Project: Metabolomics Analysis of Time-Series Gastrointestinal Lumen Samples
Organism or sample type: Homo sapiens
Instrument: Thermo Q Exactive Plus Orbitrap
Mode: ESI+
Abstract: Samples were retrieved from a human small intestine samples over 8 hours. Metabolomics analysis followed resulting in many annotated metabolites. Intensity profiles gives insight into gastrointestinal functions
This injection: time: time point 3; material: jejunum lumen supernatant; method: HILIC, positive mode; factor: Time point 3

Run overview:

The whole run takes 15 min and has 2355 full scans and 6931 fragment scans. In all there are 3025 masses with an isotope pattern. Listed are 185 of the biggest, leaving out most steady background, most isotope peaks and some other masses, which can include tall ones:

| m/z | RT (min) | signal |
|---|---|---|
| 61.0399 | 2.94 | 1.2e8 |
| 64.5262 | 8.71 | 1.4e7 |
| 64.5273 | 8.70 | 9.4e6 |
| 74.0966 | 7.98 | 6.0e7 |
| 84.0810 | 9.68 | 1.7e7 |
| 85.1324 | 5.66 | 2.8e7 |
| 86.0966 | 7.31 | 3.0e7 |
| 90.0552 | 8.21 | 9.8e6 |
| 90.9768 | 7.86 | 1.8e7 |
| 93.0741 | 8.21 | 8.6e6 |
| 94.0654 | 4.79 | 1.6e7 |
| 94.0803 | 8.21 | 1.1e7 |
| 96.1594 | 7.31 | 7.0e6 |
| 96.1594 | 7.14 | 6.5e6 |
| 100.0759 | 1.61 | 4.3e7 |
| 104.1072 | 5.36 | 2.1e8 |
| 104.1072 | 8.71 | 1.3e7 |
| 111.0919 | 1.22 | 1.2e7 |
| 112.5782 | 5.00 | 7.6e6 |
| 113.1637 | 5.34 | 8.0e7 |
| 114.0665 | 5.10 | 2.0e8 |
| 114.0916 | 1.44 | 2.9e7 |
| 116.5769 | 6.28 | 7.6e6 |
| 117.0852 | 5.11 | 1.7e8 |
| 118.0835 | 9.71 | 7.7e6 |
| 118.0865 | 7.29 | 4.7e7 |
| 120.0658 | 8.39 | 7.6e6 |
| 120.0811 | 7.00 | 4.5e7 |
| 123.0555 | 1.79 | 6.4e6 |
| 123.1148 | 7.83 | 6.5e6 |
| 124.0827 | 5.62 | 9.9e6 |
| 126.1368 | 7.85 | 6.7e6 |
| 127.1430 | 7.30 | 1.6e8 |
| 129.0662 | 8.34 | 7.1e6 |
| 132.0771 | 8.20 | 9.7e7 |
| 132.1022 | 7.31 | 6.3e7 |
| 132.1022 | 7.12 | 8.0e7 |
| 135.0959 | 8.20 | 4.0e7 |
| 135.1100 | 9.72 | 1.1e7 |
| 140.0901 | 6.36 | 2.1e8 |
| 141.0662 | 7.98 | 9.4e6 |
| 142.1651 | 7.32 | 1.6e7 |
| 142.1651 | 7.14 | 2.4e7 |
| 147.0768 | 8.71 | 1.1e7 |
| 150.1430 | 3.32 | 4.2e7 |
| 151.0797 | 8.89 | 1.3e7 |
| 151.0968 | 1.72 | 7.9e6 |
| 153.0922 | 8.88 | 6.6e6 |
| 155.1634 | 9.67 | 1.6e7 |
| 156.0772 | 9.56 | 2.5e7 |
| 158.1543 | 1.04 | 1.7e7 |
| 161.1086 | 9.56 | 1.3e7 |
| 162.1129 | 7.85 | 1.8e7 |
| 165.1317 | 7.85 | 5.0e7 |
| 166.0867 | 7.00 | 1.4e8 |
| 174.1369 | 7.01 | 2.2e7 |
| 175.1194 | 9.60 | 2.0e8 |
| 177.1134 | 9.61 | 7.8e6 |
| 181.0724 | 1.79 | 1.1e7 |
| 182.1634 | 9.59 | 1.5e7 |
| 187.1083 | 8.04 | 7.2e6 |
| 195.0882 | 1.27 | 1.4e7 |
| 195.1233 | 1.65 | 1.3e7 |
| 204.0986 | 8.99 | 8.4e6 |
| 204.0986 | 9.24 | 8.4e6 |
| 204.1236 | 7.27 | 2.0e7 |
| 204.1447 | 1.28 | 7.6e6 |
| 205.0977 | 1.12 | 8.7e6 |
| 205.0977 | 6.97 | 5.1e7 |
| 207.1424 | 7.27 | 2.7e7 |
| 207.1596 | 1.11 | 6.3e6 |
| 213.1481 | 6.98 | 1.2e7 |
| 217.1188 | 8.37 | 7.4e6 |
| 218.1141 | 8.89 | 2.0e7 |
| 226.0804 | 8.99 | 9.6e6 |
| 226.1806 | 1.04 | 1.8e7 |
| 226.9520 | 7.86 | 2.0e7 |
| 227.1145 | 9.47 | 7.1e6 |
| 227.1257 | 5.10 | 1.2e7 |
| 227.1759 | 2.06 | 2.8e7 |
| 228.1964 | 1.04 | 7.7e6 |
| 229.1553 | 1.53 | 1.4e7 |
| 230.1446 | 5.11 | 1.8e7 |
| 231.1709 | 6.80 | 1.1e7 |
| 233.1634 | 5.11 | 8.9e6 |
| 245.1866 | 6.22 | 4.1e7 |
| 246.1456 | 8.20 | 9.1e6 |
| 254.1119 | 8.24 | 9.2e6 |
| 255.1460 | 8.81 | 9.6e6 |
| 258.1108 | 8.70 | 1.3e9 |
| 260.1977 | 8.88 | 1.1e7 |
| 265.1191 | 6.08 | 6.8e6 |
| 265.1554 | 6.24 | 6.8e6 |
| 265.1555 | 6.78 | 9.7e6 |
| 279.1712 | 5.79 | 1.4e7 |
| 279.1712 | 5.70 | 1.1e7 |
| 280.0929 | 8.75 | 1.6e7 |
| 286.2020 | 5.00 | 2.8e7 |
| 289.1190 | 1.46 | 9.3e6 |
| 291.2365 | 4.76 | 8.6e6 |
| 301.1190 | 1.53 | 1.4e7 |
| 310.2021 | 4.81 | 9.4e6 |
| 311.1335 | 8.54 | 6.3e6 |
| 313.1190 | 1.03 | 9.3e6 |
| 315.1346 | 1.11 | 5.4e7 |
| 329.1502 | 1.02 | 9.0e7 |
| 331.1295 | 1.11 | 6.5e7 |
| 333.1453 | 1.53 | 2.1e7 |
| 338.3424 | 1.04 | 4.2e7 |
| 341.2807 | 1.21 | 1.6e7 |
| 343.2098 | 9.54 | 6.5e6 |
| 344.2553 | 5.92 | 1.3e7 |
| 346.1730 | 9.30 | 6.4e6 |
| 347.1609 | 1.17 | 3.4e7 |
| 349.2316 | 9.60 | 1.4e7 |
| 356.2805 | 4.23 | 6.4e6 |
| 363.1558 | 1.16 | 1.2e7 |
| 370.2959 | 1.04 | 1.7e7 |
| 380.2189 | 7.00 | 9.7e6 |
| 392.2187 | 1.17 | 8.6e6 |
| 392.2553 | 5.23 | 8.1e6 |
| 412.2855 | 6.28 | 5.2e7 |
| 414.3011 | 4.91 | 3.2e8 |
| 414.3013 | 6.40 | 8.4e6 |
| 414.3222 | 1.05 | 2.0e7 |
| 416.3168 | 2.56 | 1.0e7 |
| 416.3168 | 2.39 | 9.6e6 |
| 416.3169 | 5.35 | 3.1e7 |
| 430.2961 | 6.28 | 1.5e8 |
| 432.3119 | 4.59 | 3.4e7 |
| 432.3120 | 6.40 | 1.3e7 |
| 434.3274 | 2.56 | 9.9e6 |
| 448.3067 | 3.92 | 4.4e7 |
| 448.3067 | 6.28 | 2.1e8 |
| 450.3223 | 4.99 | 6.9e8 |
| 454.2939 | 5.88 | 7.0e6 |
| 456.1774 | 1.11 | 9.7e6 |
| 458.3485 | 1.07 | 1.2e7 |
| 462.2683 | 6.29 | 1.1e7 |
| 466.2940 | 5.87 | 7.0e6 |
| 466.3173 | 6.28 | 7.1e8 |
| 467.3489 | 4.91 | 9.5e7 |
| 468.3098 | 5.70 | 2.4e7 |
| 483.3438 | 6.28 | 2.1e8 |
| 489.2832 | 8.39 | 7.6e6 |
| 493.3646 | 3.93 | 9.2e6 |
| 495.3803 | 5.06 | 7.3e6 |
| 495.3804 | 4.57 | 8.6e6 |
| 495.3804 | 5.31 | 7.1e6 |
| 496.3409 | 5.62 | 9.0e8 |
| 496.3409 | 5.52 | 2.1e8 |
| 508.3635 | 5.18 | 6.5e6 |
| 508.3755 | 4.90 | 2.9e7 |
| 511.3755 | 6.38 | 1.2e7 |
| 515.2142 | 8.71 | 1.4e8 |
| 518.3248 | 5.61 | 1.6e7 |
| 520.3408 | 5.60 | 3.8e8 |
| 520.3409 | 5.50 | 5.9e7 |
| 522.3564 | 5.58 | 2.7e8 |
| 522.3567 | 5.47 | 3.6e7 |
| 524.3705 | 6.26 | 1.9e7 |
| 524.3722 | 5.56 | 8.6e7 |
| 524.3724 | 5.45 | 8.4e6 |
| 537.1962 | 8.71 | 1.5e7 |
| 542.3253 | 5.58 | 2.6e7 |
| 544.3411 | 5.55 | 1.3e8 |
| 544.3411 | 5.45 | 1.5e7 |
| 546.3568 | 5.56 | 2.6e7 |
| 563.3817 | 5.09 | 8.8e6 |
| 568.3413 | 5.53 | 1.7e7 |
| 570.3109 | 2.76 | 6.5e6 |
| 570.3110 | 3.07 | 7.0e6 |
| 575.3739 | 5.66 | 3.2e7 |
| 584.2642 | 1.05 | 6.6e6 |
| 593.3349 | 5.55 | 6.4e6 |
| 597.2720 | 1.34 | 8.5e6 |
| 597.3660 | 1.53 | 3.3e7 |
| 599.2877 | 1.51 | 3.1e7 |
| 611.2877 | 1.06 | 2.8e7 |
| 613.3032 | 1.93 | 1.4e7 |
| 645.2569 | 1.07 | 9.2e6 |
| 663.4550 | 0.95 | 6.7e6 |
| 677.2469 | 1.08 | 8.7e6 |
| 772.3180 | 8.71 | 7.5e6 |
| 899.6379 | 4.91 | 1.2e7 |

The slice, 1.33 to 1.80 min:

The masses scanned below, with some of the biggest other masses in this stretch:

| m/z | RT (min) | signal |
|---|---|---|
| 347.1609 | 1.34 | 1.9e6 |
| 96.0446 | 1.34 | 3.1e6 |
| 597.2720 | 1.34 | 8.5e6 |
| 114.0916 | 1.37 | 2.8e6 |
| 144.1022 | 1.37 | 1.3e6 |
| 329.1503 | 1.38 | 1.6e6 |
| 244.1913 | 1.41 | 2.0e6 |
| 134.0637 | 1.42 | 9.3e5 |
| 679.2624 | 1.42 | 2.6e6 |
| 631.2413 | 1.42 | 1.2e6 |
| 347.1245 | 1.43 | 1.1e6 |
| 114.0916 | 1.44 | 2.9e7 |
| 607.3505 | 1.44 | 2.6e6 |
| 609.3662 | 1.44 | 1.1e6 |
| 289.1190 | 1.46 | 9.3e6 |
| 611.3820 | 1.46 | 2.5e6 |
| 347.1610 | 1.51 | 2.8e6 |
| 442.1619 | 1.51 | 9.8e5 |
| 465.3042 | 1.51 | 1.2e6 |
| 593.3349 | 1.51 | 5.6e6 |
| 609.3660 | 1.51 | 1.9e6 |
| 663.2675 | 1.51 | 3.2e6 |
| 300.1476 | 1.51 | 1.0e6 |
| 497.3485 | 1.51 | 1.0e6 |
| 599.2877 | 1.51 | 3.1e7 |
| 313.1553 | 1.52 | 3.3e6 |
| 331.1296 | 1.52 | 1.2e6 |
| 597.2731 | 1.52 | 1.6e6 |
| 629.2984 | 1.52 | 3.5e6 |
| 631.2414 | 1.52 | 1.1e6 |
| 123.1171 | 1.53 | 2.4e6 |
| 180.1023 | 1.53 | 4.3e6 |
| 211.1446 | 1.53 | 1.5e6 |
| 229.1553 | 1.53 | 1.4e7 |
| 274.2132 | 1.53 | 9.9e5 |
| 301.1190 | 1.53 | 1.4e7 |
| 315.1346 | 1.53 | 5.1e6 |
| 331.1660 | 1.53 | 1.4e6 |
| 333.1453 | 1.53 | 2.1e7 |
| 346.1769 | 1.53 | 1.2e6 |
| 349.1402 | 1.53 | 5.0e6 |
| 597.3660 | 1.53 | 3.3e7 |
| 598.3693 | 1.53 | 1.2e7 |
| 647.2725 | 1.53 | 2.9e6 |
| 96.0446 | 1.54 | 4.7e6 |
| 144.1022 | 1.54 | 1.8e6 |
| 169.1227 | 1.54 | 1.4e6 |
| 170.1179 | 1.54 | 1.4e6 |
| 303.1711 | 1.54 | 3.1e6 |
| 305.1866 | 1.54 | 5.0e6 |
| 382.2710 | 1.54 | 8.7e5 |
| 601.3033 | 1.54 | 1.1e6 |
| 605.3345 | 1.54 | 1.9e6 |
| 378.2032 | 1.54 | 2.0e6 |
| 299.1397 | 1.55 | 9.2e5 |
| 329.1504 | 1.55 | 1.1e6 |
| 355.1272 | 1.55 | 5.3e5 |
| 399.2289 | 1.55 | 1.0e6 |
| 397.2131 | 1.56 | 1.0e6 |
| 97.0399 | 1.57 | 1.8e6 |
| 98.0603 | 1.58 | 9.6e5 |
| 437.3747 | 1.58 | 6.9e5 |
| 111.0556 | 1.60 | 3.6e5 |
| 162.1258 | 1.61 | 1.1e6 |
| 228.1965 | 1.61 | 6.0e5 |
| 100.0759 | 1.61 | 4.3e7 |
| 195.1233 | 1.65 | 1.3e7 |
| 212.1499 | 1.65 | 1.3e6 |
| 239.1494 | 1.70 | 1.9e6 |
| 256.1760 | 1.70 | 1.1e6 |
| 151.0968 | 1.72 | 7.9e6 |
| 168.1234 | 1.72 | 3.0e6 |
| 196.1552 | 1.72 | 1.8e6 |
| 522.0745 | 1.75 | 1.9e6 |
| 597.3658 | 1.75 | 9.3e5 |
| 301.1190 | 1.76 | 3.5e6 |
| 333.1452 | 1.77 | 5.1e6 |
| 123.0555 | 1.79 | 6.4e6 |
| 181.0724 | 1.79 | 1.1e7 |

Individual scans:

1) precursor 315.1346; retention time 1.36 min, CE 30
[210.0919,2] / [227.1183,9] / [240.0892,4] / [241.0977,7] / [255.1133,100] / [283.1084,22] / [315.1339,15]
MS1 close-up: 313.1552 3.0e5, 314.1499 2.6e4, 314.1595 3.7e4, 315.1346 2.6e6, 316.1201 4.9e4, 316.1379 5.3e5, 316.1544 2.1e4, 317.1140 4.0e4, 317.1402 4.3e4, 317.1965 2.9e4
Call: Composition C17H19N2O4+; not identified further. Estimated probability 1.00.
Peaks:
- 315.1339 C17H19N2O4+ (precursor)
- 283.1084 C16H15N2O3+
- 255.1133 C15H15N2O2+
- 241.0977 C14H13N2O2+
- 227.1183 C14H15N2O+

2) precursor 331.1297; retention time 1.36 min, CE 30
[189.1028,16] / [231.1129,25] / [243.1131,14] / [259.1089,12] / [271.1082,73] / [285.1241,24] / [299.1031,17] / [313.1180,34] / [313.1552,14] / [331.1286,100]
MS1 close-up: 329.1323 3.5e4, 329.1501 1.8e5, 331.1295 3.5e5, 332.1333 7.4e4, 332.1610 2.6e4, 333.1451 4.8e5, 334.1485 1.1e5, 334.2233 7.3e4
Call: Composition C17H19N2O5+; not identified further. Estimated probability 0.98.
Peaks:
- 331.1286 C17H19N2O5+ (precursor)
- 299.1031 C16H15N2O4+
- 285.1241 C16H17N2O3+
- 271.1082 C15H15N2O3+
- 259.1089 C14H15N2O3+
- 243.1131 C14H15N2O2+
- 231.1129 C13H15N2O2+
- 189.1028 C11H13N2O+

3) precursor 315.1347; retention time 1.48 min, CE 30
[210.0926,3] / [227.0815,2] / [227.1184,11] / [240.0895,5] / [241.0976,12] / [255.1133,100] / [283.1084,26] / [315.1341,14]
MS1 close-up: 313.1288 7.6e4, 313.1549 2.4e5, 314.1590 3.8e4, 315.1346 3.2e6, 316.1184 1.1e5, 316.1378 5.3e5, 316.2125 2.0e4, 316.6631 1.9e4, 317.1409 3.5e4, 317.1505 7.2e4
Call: Composition C17H19N2O4+; not identified further. Estimated probability 1.00.
Peaks:
- 315.1341 C17H19N2O4+ (precursor)
- 283.1084 C16H15N2O3+
- 255.1133 C15H15N2O2+
- 241.0976 C14H13N2O2+
- 227.1184 C14H15N2O+

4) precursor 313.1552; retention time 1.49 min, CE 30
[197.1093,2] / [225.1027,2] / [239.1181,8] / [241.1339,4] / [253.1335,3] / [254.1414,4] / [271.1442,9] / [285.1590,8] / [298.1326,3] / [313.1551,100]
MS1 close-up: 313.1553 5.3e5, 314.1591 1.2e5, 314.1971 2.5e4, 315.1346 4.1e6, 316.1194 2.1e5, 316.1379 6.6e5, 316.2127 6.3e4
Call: Composition C18H21N2O3+; not identified further. Estimated probability 0.92.
Peaks:
- 313.1551 C18H21N2O3+ (precursor)
- 298.1326 C17H18N2O3+•
- 271.1442 C16H19N2O2+
- 254.1414 C16H18N2O+•
- 253.1335 C16H17N2O+
- 241.1339 C15H17N2O+
- 239.1181 C15H15N2O+
- 225.1027 C14H13N2O+

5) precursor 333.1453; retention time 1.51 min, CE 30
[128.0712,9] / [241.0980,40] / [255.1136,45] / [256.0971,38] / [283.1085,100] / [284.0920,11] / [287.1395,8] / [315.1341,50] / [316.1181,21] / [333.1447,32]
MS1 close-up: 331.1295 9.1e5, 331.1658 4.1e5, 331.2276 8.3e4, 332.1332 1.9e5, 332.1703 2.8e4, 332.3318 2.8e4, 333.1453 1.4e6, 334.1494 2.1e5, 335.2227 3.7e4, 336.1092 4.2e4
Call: Composition C17H21N2O5+; not identified further. Estimated probability 0.97.
Peaks:
- 333.1447 C17H21N2O5+ (precursor)
- 316.1181 C17H18NO5+
- 315.1341 C17H19N2O4+
- 287.1395 C16H19N2O3+
- 284.0920 C16H14NO4+
- 283.1085 C16H15N2O3+
- 256.0971 C15H14NO3+
- 255.1136 C15H15N2O2+
- 241.0980 C14H13N2O2+
- 128.0712 C6H10NO2+

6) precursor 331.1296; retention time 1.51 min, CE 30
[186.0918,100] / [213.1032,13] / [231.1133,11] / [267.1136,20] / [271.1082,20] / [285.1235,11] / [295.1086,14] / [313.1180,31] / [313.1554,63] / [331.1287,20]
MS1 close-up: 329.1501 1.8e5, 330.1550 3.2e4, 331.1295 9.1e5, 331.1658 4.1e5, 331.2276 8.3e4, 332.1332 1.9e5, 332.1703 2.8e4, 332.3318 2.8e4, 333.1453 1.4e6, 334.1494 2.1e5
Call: Tentative composition C17H19N2O5+. Estimated probability 0.60.
Peaks:
- 331.1287 C17H19N2O5+ (precursor)
- 295.1086 C17H15N2O3+
- 285.1235 C16H17N2O3+
- 271.1082 C15H15N2O3+
- 267.1136 C16H15N2O2+
- 231.1133 C13H15N2O2+
- 213.1032 C13H13N2O+
- 186.0918 C12H12NO+

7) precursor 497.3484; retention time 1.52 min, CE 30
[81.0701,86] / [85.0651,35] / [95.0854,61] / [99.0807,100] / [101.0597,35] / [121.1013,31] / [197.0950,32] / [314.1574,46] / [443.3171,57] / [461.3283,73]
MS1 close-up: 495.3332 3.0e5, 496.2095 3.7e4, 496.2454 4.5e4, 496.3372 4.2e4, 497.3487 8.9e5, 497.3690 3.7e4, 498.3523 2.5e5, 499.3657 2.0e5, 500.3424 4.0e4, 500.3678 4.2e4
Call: Precursor loses 3 H2O to 443.3171. Candidate ion formulas, none certain: C28H49O7+, score 0.76. If right, neutral C28H48O7, [M+H]+. Under C28H49O7+: assigned ions: 461.3283 C28H45O5+, 443.3171 C28H43O4+, 121.1013 C9H13+, 101.0597 C5H9O2+, 99.0807 C6H11O+, 95.0854 C7H11+, 85.0651 C5H9O+, 81.0701 C6H9+.

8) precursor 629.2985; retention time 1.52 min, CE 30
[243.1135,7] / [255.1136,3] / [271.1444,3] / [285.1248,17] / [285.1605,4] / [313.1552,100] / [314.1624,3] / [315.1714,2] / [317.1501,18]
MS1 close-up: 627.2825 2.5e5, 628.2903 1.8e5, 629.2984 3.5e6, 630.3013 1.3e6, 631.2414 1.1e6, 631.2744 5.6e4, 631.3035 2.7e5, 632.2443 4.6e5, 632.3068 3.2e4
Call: Tentative composition C35H41N4O7+. Estimated probability 0.69. Class: Tetrapyrroles and derivatives.
Peaks:
- 317.1501 C17H21N2O4+
- 313.1552 C18H21N2O3+
- 285.1248 C16H17N2O3+
- 243.1135 C14H15N2O2+

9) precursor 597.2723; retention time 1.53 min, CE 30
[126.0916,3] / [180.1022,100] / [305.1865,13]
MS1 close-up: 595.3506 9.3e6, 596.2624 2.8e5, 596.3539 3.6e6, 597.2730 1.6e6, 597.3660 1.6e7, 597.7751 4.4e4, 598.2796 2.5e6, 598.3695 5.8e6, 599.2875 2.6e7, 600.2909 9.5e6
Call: No annotation. The spectrum may be mixed.

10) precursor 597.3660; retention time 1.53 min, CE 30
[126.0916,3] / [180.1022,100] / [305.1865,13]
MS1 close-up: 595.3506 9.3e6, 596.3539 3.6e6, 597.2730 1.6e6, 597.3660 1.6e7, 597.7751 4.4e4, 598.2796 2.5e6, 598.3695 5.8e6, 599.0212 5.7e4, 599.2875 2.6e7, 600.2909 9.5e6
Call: [M+H]+ of C33H48N4O6, probably Stercobilinogen, CCC1C(=O)NC(Cc2[nH]c(Cc3[nH]c(CC4NC(=O)C(C)C4CC)c(C)c3CCC(=O)O)c(CCC(=O)O)c2C)C1C. Estimated probability 0.76.
Structure candidates for C33H48N4O6 [M+H]+, most likely first:
- Stercobilinogen, CCC1C(=O)NC(Cc2[nH]c(Cc3[nH]c(CC4NC(=O)C(C)C4CC)c(C)c3CCC(=O)O)c(CCC(=O)O)c2C)C1C (0.76)
- something else (0.24)
Peaks:
- 305.1865 C17H25N2O3+
- 180.1022 C10H14NO2+

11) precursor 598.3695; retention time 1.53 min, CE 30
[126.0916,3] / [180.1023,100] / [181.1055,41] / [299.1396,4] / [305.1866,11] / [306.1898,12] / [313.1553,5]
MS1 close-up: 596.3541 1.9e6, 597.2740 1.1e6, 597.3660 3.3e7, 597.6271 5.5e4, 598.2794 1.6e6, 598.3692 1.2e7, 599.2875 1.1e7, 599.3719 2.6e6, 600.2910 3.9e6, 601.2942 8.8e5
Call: [M+H]+ of C33H48N4O6, probably Stercobilinogen, CCC1C(=O)NC(Cc2[nH]c(Cc3[nH]c(CC4NC(=O)C(C)C4CC)c(C)c3CCC(=O)O)c(CCC(=O)O)c2C)C1C. The selected precursor is its M+1 isotope peak. Estimated probability 0.71.

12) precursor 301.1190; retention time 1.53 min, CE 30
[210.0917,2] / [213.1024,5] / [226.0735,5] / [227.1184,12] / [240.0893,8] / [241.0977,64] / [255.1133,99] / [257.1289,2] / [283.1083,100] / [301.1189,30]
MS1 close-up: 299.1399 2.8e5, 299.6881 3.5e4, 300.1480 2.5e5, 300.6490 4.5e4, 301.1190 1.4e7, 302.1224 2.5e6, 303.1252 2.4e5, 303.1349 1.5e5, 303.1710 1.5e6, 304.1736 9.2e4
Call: Composition C16H17N2O4+; not identified further. Estimated probability 1.00.
Peaks:
- 301.1189 C16H17N2O4+ (precursor)
- 283.1083 C16H15N2O3+
- 255.1133 C15H15N2O2+
- 241.0977 C14H13N2O2+
- 227.1184 C14H15N2O+
- 213.1024 C13H13N2O+

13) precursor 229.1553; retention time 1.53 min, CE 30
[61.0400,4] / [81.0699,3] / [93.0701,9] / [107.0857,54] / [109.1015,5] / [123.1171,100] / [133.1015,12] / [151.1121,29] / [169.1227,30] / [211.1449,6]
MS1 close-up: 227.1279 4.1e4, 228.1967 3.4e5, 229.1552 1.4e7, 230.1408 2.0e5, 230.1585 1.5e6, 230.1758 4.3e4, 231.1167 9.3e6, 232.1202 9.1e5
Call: Ion C11H21N2O3+, likely [M+H]+ of C11H20N2O3; structure open. Estimated probability 0.97.
Peaks:
- 211.1449 C11H19N2O2+
- 169.1227 C10H17O2+
- 151.1121 C10H15O+
- 133.1015 C10H13+
- 123.1171 C9H15+
- 109.1015 C8H13+
- 107.0857 C8H11+
- 93.0701 C7H9+

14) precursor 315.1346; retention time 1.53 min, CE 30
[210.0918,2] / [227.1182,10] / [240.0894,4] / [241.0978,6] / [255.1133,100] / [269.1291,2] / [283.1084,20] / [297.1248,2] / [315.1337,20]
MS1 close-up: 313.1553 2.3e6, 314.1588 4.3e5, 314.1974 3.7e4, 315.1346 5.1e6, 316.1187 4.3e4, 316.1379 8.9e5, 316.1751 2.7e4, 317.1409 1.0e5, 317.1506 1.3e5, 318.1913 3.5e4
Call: Comes out with scan 5, and the two masses fit one molecule, C17H20N2O5, as [M+H]+ there and [M+H-H2O]+ here. That would make the ion C17H19N2O4+.
Peaks:
- 315.1337 C17H19N2O4+ (precursor)
- 283.1084 C16H15N2O3+
- 255.1133 C15H15N2O2+
- 241.0978 C14H13N2O2+
- 227.1182 C14H15N2O+

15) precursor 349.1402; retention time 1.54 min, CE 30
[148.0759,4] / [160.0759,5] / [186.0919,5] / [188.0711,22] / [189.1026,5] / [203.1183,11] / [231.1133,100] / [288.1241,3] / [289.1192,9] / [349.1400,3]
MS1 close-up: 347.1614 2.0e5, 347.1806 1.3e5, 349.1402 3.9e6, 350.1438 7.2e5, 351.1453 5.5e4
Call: Composition C17H21N2O6+; not identified further. Estimated probability 0.98.
Peaks:
- 349.1400 C17H21N2O6+ (precursor)
- 289.1192 C15H17N2O4+
- 231.1133 C13H15N2O2+
- 203.1183 C12H15N2O+
- 189.1026 C11H13N2O+
- 188.0711 C11H10NO2+
- 186.0919 C12H12NO+
- 160.0759 C10H10NO+

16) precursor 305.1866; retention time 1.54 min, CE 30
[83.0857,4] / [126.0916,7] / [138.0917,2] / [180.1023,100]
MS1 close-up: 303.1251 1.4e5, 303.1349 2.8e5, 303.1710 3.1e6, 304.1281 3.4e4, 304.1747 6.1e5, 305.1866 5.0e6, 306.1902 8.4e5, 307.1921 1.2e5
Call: Appears at about the same time as scan 10, whose fragments include this mass, so it may be a piece broken off in the ion source. Without that clue: Best formula C17H24N2O3 as [M+H]+; not identified further.
Peaks:
- 180.1023 C10H14NO2+
- 126.0916 C7H12NO+

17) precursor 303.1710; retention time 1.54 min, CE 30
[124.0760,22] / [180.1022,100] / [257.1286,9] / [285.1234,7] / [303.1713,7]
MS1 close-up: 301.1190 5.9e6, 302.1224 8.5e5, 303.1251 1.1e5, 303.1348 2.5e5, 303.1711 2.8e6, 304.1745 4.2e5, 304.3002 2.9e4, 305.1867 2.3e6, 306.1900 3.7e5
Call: Tentative composition C17H23N2O3+. Estimated probability 0.53.
Peaks:
- 303.1713 C17H23N2O3+ (precursor)
- 257.1286 C15H17N2O2+
- 180.1022 C10H14NO2+
- 124.0760 C7H10NO+

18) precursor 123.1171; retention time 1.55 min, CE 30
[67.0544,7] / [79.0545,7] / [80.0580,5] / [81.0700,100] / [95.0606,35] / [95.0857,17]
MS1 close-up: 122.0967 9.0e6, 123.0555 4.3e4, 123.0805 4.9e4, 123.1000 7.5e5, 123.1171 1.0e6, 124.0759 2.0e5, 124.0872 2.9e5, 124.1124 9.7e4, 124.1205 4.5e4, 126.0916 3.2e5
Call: Appears at about the same time as scan 13, which has this ion among its fragments, so it may be a piece formed before the scan. Going by this scan only: Composition C9H15+; not identified further. Estimated probability 1.00.
Peaks:
- 95.0857 C7H11+
- 81.0700 C6H9+
- 79.0545 C6H7+
- 67.0544 C5H7+

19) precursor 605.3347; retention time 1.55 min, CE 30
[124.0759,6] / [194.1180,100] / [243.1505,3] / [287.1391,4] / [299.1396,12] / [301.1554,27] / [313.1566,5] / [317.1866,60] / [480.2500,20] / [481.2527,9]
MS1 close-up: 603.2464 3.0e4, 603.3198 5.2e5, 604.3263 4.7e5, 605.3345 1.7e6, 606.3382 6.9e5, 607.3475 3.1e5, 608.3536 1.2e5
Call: Ion C34H45N4O6+, likely [M+H]+ of C34H44N4O6; structure open. Estimated probability 0.97. Class: Tetrapyrroles and derivatives.
Peaks:
- 480.2500 C27H34N3O5+
- 317.1866 C18H25N2O3+
- 301.1554 C17H21N2O3+
- 299.1396 C17H19N2O3+
- 287.1391 C16H19N2O3+
- 194.1180 C11H16NO2+
- 124.0759 C7H10NO+

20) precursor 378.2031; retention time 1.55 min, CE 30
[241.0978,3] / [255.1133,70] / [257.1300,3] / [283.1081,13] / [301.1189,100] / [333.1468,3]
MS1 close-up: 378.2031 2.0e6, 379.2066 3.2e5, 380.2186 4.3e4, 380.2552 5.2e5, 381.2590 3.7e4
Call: Tentative composition C19H28N3O5+. Estimated probability 0.51.
Peaks:
- 301.1189 C16H17N2O4+
- 283.1081 C16H15N2O3+

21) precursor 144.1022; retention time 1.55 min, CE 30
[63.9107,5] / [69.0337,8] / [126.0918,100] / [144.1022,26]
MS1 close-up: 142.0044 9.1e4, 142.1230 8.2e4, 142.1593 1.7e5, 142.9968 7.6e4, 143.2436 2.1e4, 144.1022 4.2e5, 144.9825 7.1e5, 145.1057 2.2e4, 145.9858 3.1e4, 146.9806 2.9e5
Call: Composition C7H14NO2+; not identified further. Estimated probability 0.99.
Peaks:
- 144.1022 C7H14NO2+ (precursor)
- 126.0918 C7H12NO+
- 69.0337 C4H5O+

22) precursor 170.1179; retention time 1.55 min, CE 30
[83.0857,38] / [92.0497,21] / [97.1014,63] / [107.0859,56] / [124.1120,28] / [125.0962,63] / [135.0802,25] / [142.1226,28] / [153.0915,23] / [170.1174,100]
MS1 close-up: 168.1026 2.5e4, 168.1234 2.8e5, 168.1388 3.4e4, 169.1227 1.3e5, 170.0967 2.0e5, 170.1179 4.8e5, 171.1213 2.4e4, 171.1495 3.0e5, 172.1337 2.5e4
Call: Composition C9H16NO2+; not identified further. Estimated probability 1.00.
Structure candidates for C9H17NO3 [M+H-H2O]+, most likely first:
- 9-amino-9-oxononanoic acid, NC(=O)CCCCCCCC(=O)O (0.10)
- something else (0.90)
Peaks:
- 170.1174 C9H16NO2+ (precursor)
- 153.0915 C9H13O2+
- 142.1226 C8H16NO+
- 135.0802 C9H11O+
- 125.0962 C8H13O+
- 124.1120 C8H14N+
- 107.0859 C8H11+
- 97.1014 C7H13+
- 92.0497 C6H6N+
- 83.0857 C6H11+

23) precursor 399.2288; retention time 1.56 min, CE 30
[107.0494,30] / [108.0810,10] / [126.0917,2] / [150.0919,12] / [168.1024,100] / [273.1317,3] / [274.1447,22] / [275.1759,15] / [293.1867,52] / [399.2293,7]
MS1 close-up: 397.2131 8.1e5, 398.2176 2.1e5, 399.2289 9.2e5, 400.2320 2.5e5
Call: Ion C23H31N2O4+, likely [M+H]+ of C23H30N2O4; structure open. Estimated probability 0.85.
Peaks:
- 399.2293 C23H31N2O4+ (precursor)
- 293.1867 C16H25N2O3+
- 275.1759 C16H23N2O2+
- 274.1447 C16H20NO3+
- 168.1024 C9H14NO2+
- 150.0919 C9H12NO+
- 108.0810 C7H10N+
- 107.0494 C7H7O+

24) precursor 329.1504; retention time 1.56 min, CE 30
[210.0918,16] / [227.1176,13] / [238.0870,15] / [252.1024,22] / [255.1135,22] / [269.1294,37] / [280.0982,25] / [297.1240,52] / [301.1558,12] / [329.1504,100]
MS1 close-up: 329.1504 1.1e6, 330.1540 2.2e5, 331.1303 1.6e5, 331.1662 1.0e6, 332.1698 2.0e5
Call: Composition C18H21N2O4+; not identified further. Estimated probability 0.98.
Peaks:
- 329.1504 C18H21N2O4+ (precursor)
- 301.1558 C17H21N2O3+
- 297.1240 C17H17N2O3+
- 280.0982 C17H14NO3+
- 269.1294 C16H17N2O2+
- 255.1135 C15H15N2O2+
- 252.1024 C16H14NO2+
- 238.0870 C15H12NO2+
- 227.1176 C14H15N2O+
- 210.0918 C14H12NO+

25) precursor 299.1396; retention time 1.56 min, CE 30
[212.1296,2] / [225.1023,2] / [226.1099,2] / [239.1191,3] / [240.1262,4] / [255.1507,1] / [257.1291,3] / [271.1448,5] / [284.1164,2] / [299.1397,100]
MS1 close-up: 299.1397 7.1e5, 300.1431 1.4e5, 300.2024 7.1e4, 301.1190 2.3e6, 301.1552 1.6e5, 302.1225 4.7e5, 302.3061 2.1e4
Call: Elutes with scan 19, which has this ion among its fragments, so it may be a piece formed before the scan. From this scan alone: Composition C17H19N2O3+; not identified further. This scan alone may not settle the call. Estimated probability 0.94.
Peaks:
- 299.1397 C17H19N2O3+ (precursor)
- 284.1164 C16H16N2O3+•
- 271.1448 C16H19N2O2+
- 257.1291 C15H17N2O2+
- 255.1507 C16H19N2O+
- 240.1262 C15H16N2O+•
- 239.1191 C15H15N2O+
- 226.1099 C14H14N2O+•
- 225.1023 C14H13N2O+

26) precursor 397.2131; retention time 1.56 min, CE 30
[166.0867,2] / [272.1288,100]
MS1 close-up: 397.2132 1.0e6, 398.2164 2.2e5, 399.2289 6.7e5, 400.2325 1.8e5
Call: Tentative composition C23H29N2O4+. Estimated probability 0.90.
Peaks:
- 272.1288 C16H18NO3+

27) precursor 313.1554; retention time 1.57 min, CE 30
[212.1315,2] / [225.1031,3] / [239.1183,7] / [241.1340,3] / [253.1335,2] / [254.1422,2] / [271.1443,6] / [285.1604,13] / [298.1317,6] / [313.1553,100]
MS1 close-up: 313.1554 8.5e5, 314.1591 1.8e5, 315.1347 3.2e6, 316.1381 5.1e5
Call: Appears at about the same time as scan 8, whose fragments include this mass, so it may be a piece formed before the scan. Without that clue: Composition C18H21N2O3+; not identified further. Estimated probability 0.92.
Peaks:
- 313.1553 C18H21N2O3+ (precursor)
- 298.1317 C17H18N2O3+•
- 285.1604 C17H21N2O2+
- 271.1443 C16H19N2O2+
- 254.1422 C16H18N2O+•
- 253.1335 C16H17N2O+
- 241.1340 C15H17N2O+
- 239.1183 C15H15N2O+
- 225.1031 C14H13N2O+
- 212.1315 C14H16N2+•

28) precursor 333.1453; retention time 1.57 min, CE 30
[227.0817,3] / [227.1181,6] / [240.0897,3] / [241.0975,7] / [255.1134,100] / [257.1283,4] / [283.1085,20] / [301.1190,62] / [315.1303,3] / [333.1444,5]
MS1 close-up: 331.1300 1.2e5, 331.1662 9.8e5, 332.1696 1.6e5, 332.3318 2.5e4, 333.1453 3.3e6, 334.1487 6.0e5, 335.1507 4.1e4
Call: Ion C17H21N2O5+, likely [M+H]+ of C17H20N2O5; structure open. Estimated probability 0.96.
Peaks:
- 333.1444 C17H21N2O5+ (precursor)
- 301.1190 C16H17N2O4+
- 283.1085 C16H15N2O3+
- 257.1283 C15H17N2O2+
- 255.1134 C15H15N2O2+
- 241.0975 C14H13N2O2+
- 227.1181 C14H15N2O+

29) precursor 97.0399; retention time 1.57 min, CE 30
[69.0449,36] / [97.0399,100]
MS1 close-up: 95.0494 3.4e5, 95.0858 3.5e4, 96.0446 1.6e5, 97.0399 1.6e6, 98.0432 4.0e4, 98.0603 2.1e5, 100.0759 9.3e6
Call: Ion C4H5N2O+, likely [M+H]+ of C4H4N2O; structure open. Estimated probability 0.98.
Structure candidates for C4H4N2O [M+H]+, most likely first:
- 1H-imidazole-5-carbaldehyde, O=Cc1cnc[nH]1 (0.49)
- something else (0.51)
Peaks:
- 97.0399 C4H5N2O+ (precursor)
- 69.0449 C3H5N2+

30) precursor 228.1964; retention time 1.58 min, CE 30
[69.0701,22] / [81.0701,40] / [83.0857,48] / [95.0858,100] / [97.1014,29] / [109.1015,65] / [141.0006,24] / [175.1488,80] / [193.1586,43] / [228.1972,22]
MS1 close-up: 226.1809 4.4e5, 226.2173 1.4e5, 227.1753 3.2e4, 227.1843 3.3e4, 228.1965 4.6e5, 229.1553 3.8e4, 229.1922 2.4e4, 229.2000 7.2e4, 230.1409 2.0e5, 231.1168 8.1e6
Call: Composition C13H26NO2+; not identified further. Estimated probability 1.00. Class: Fatty Acyls.
Peaks:
- 228.1972 C13H26NO2+ (precursor)
- 193.1586 C13H21O+
- 175.1488 C13H19+
- 109.1015 C8H13+
- 97.1014 C7H13+
- 95.0858 C7H11+
- 83.0857 C6H11+
- 81.0701 C6H9+
- 69.0701 C5H9+

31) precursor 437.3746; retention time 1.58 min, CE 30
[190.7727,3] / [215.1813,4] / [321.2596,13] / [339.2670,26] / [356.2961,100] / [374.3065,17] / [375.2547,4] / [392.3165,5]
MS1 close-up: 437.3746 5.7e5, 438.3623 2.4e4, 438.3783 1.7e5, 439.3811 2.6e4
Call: Ion C26H49N2O3+, likely [M+NH4]+ of C26H45NO3; structure open. Estimated probability 0.70. Class: Steroids and steroid derivatives.
Peaks:
- 392.3165 C24H42NO3+
- 374.3065 C24H40NO2+
- 356.2961 C24H38NO+

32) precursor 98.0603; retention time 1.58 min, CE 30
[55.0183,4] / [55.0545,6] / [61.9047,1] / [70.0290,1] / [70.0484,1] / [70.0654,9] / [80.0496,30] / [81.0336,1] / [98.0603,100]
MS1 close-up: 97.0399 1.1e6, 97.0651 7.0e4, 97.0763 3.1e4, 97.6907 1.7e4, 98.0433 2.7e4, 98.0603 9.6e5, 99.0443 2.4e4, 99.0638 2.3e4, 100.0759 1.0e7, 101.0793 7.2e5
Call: Composition C5H8NO+; not identified further. Estimated probability 0.99.
Peaks:
- 98.0603 C5H8NO+ (precursor)
- 81.0336 C5H5O+
- 80.0496 C5H6N+
- 70.0654 C4H8N+
- 55.0545 C4H7+
- 55.0183 C3H3O+

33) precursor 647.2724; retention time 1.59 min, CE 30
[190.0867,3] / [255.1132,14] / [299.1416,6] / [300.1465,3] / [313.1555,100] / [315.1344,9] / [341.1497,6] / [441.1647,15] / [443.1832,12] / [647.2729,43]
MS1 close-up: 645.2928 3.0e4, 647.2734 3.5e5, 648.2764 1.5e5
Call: No annotation.

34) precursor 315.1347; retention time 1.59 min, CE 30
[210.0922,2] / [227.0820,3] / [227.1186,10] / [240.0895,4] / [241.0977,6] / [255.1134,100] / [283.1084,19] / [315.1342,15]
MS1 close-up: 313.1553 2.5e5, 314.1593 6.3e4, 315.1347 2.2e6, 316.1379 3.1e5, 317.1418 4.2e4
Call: Comes out with scan 28, and together they fit one molecule, C17H20N2O5, as [M+H]+ there and [M+H-H2O]+ here. The ion is then C17H19N2O4+.
Peaks:
- 315.1342 C17H19N2O4+ (precursor)
- 283.1084 C16H15N2O3+
- 255.1134 C15H15N2O2+
- 241.0977 C14H13N2O2+
- 227.1186 C14H15N2O+

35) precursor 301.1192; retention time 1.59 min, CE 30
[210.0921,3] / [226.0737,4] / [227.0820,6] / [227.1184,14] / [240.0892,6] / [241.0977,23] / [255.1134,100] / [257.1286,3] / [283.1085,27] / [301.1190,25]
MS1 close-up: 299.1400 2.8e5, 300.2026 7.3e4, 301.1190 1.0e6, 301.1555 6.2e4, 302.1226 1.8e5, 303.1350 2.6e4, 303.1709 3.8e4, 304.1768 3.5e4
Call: Appears at about the same time as scan 28, which has this ion among its fragments, so it may be a piece broken off in the ion source. Going by this scan only: Composition C16H17N2O4+; not identified further. Estimated probability 1.00.
Peaks:
- 301.1190 C16H17N2O4+ (precursor)
- 283.1085 C16H15N2O3+
- 255.1134 C15H15N2O2+
- 241.0977 C14H13N2O2+
- 227.1184 C14H15N2O+
- 227.0820 C13H11N2O2+

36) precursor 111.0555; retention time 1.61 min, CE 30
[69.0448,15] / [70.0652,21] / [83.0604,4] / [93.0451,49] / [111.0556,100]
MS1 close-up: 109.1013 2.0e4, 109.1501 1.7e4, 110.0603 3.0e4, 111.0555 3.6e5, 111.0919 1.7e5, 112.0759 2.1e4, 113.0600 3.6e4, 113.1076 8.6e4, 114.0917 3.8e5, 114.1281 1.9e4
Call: Ion C5H7N2O+, likely [M+H]+ of C5H6N2O; structure open. Estimated probability 0.99. Class: Organooxygen compounds.
Structure candidates for C5H6N2O [M+H]+, most likely first:
- 1-(1H-imidazol-5-yl)ethanone, CC(=O)c1cnc[nH]1 (0.16)
- something else (0.84)
Peaks:
- 111.0556 C5H7N2O+ (precursor)
- 93.0451 C5H5N2+
- 83.0604 C4H7N2+
- 69.0448 C3H5N2+

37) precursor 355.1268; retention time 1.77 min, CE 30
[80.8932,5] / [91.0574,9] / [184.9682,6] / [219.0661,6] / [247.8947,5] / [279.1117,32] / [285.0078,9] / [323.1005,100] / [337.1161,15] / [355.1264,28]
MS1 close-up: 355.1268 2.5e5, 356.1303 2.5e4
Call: Elutes with scan 28, and the two masses fit one molecule, C17H20N2O5, as [M+H]+ there and [M+Na]+ here. So this ion is probably C17H20N2NaO5+.
Peaks:
- 355.1264 C17H20N2NaO5+ (precursor)
- 337.1161 C17H18N2NaO4+
- 323.1005 C16H16N2NaO4+
- 279.1117 C15H16N2NaO2+
- 219.0661 C12H11O4+

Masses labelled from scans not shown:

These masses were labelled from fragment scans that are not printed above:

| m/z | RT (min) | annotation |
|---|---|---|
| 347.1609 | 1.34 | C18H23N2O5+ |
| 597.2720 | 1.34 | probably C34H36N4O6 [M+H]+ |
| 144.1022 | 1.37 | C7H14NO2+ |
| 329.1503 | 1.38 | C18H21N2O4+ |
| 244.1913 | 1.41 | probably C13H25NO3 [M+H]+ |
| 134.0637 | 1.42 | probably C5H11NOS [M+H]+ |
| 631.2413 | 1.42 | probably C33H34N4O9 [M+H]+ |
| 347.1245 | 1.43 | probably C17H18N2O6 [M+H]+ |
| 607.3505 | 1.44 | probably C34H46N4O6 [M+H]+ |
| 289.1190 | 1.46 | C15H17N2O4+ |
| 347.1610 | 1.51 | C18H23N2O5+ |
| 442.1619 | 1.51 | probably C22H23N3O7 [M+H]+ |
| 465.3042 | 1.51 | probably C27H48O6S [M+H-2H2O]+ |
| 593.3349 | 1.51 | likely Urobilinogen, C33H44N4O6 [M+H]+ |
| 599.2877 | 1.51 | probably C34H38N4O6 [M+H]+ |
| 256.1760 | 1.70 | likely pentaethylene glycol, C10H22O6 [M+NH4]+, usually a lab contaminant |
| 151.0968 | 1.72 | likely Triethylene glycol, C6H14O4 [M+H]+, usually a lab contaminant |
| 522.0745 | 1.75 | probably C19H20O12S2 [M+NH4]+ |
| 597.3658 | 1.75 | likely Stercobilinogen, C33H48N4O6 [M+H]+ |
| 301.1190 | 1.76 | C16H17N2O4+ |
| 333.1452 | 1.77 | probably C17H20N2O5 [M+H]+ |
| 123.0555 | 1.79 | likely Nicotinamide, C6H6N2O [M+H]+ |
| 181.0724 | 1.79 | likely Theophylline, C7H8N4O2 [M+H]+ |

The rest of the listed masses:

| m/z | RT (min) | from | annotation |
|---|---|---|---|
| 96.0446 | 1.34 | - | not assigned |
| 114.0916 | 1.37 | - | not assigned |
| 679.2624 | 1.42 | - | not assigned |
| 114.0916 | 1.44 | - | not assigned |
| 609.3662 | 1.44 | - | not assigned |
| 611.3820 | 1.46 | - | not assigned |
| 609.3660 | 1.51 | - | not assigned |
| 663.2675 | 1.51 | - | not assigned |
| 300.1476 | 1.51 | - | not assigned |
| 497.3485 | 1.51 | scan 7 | not assigned |
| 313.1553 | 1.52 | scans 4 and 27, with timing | C18H21N2O3+, probably an in-source fragment of the molecule that gives 629.2984 (tentatively C35H41N4O7+) |
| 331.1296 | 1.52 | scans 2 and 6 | C17H19N2O5+ |
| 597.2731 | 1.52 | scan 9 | not assigned |
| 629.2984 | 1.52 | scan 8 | tentatively C35H41N4O7+ |
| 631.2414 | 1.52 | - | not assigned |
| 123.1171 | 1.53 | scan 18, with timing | C9H15+, probably an in-source fragment of the molecule that gives 229.1553 (C11H20N2O3) |
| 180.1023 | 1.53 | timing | probably an in-source fragment of the molecule that gives 597.3660 (likely Stercobilinogen) |
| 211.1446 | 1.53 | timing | probably [M+H-H2O]+ of the molecule that gives 229.1553 (C11H20N2O3) |
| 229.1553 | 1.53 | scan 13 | probably C11H20N2O3 [M+H]+ |
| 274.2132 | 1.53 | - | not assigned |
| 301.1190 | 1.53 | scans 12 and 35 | C16H17N2O4+ |
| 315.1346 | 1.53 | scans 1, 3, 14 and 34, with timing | probably [M+H-H2O]+ of the molecule that gives 333.1453 (C17H20N2O5) |
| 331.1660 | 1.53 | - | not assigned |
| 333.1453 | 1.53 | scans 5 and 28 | probably C17H20N2O5 [M+H]+ |
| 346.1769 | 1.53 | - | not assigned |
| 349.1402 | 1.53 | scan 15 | C17H21N2O6+ |
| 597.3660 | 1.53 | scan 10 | likely Stercobilinogen, C33H48N4O6 [M+H]+ |
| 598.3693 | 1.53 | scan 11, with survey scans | probably an isotope peak of 597.3660 |
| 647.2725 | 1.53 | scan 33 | not assigned |
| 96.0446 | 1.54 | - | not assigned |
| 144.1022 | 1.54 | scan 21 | C7H14NO2+ |
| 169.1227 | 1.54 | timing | probably an in-source fragment of the molecule that gives 229.1553 (C11H20N2O3) |
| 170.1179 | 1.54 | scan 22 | C9H16NO2+ |
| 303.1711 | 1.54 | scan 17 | tentatively C17H23N2O3+ |
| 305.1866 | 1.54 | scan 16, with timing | C17H25N2O3+, probably an in-source fragment of the molecule that gives 597.3660 (likely Stercobilinogen) |
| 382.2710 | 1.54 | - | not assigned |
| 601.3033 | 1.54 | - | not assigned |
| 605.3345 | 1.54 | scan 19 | probably C34H44N4O6 [M+H]+ |
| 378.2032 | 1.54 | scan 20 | tentatively C19H28N3O5+ |
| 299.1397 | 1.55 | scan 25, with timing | C17H19N2O3+, probably an in-source fragment of the molecule that gives 605.3345 (C34H44N4O6) |
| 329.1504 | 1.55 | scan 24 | C18H21N2O4+ |
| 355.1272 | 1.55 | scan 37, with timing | probably [M+Na]+ of the molecule that gives 333.1453 (C17H20N2O5) |
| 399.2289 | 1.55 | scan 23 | probably C23H30N2O4 [M+H]+ |
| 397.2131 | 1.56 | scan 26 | tentatively C23H29N2O4+ |
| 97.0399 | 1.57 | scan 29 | probably C4H4N2O [M+H]+ |
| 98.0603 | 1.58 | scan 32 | C5H8NO+ |
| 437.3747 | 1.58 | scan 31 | probably C26H45NO3 [M+NH4]+ |
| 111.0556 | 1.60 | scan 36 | probably C5H6N2O [M+H]+ |
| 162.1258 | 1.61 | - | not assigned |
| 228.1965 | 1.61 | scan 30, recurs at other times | C13H26NO2+ (perhaps background, or a peak's tail) |
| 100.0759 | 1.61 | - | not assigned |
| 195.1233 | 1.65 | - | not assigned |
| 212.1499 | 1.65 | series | likely an ethoxylated polymer, in a series 44.026 Da apart in neutral mass |
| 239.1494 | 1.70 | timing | probably [M+H]+ of the molecule that gives 256.1760 (likely pentaethylene glycol), usually a lab contaminant |
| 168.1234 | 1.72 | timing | probably [M+NH4]+ of the molecule that gives 151.0968 (likely Triethylene glycol), usually a lab contaminant |
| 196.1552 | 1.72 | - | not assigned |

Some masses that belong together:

- At 1.53 min, 3 masses probably come from one molecule, likely Stercobilinogen (C33H48N4O6): 597.3660 [M+H]+, 180.1023 fragment and 305.1866 fragment.
- At 1.53 min, 3 masses probably come from one molecule, C17H20N2O5: 333.1453 [M+H]+, 355.1272 [M+Na]+ and 315.1346 [M+H-H2O]+.
- At 1.53 min, 4 masses probably come from one molecule, C11H20N2O3: 229.1553 [M+H]+, 211.1446 [M+H-H2O]+, 123.1171 fragment and 169.1227 fragment.
- At 1.54 min, 2 masses probably come from one molecule, C34H44N4O6: 605.3345 [M+H]+ and 299.1397 fragment.
- At 1.70 min, 2 masses probably come from one molecule, likely pentaethylene glycol (C10H22O6), usually a lab contaminant: 256.1760 [M+NH4]+ and 239.1494 [M+H]+.
- At 1.72 min, 2 masses probably come from one molecule, likely Triethylene glycol (C6H14O4), usually a lab contaminant: 151.0968 [M+H]+ and 168.1234 [M+NH4]+.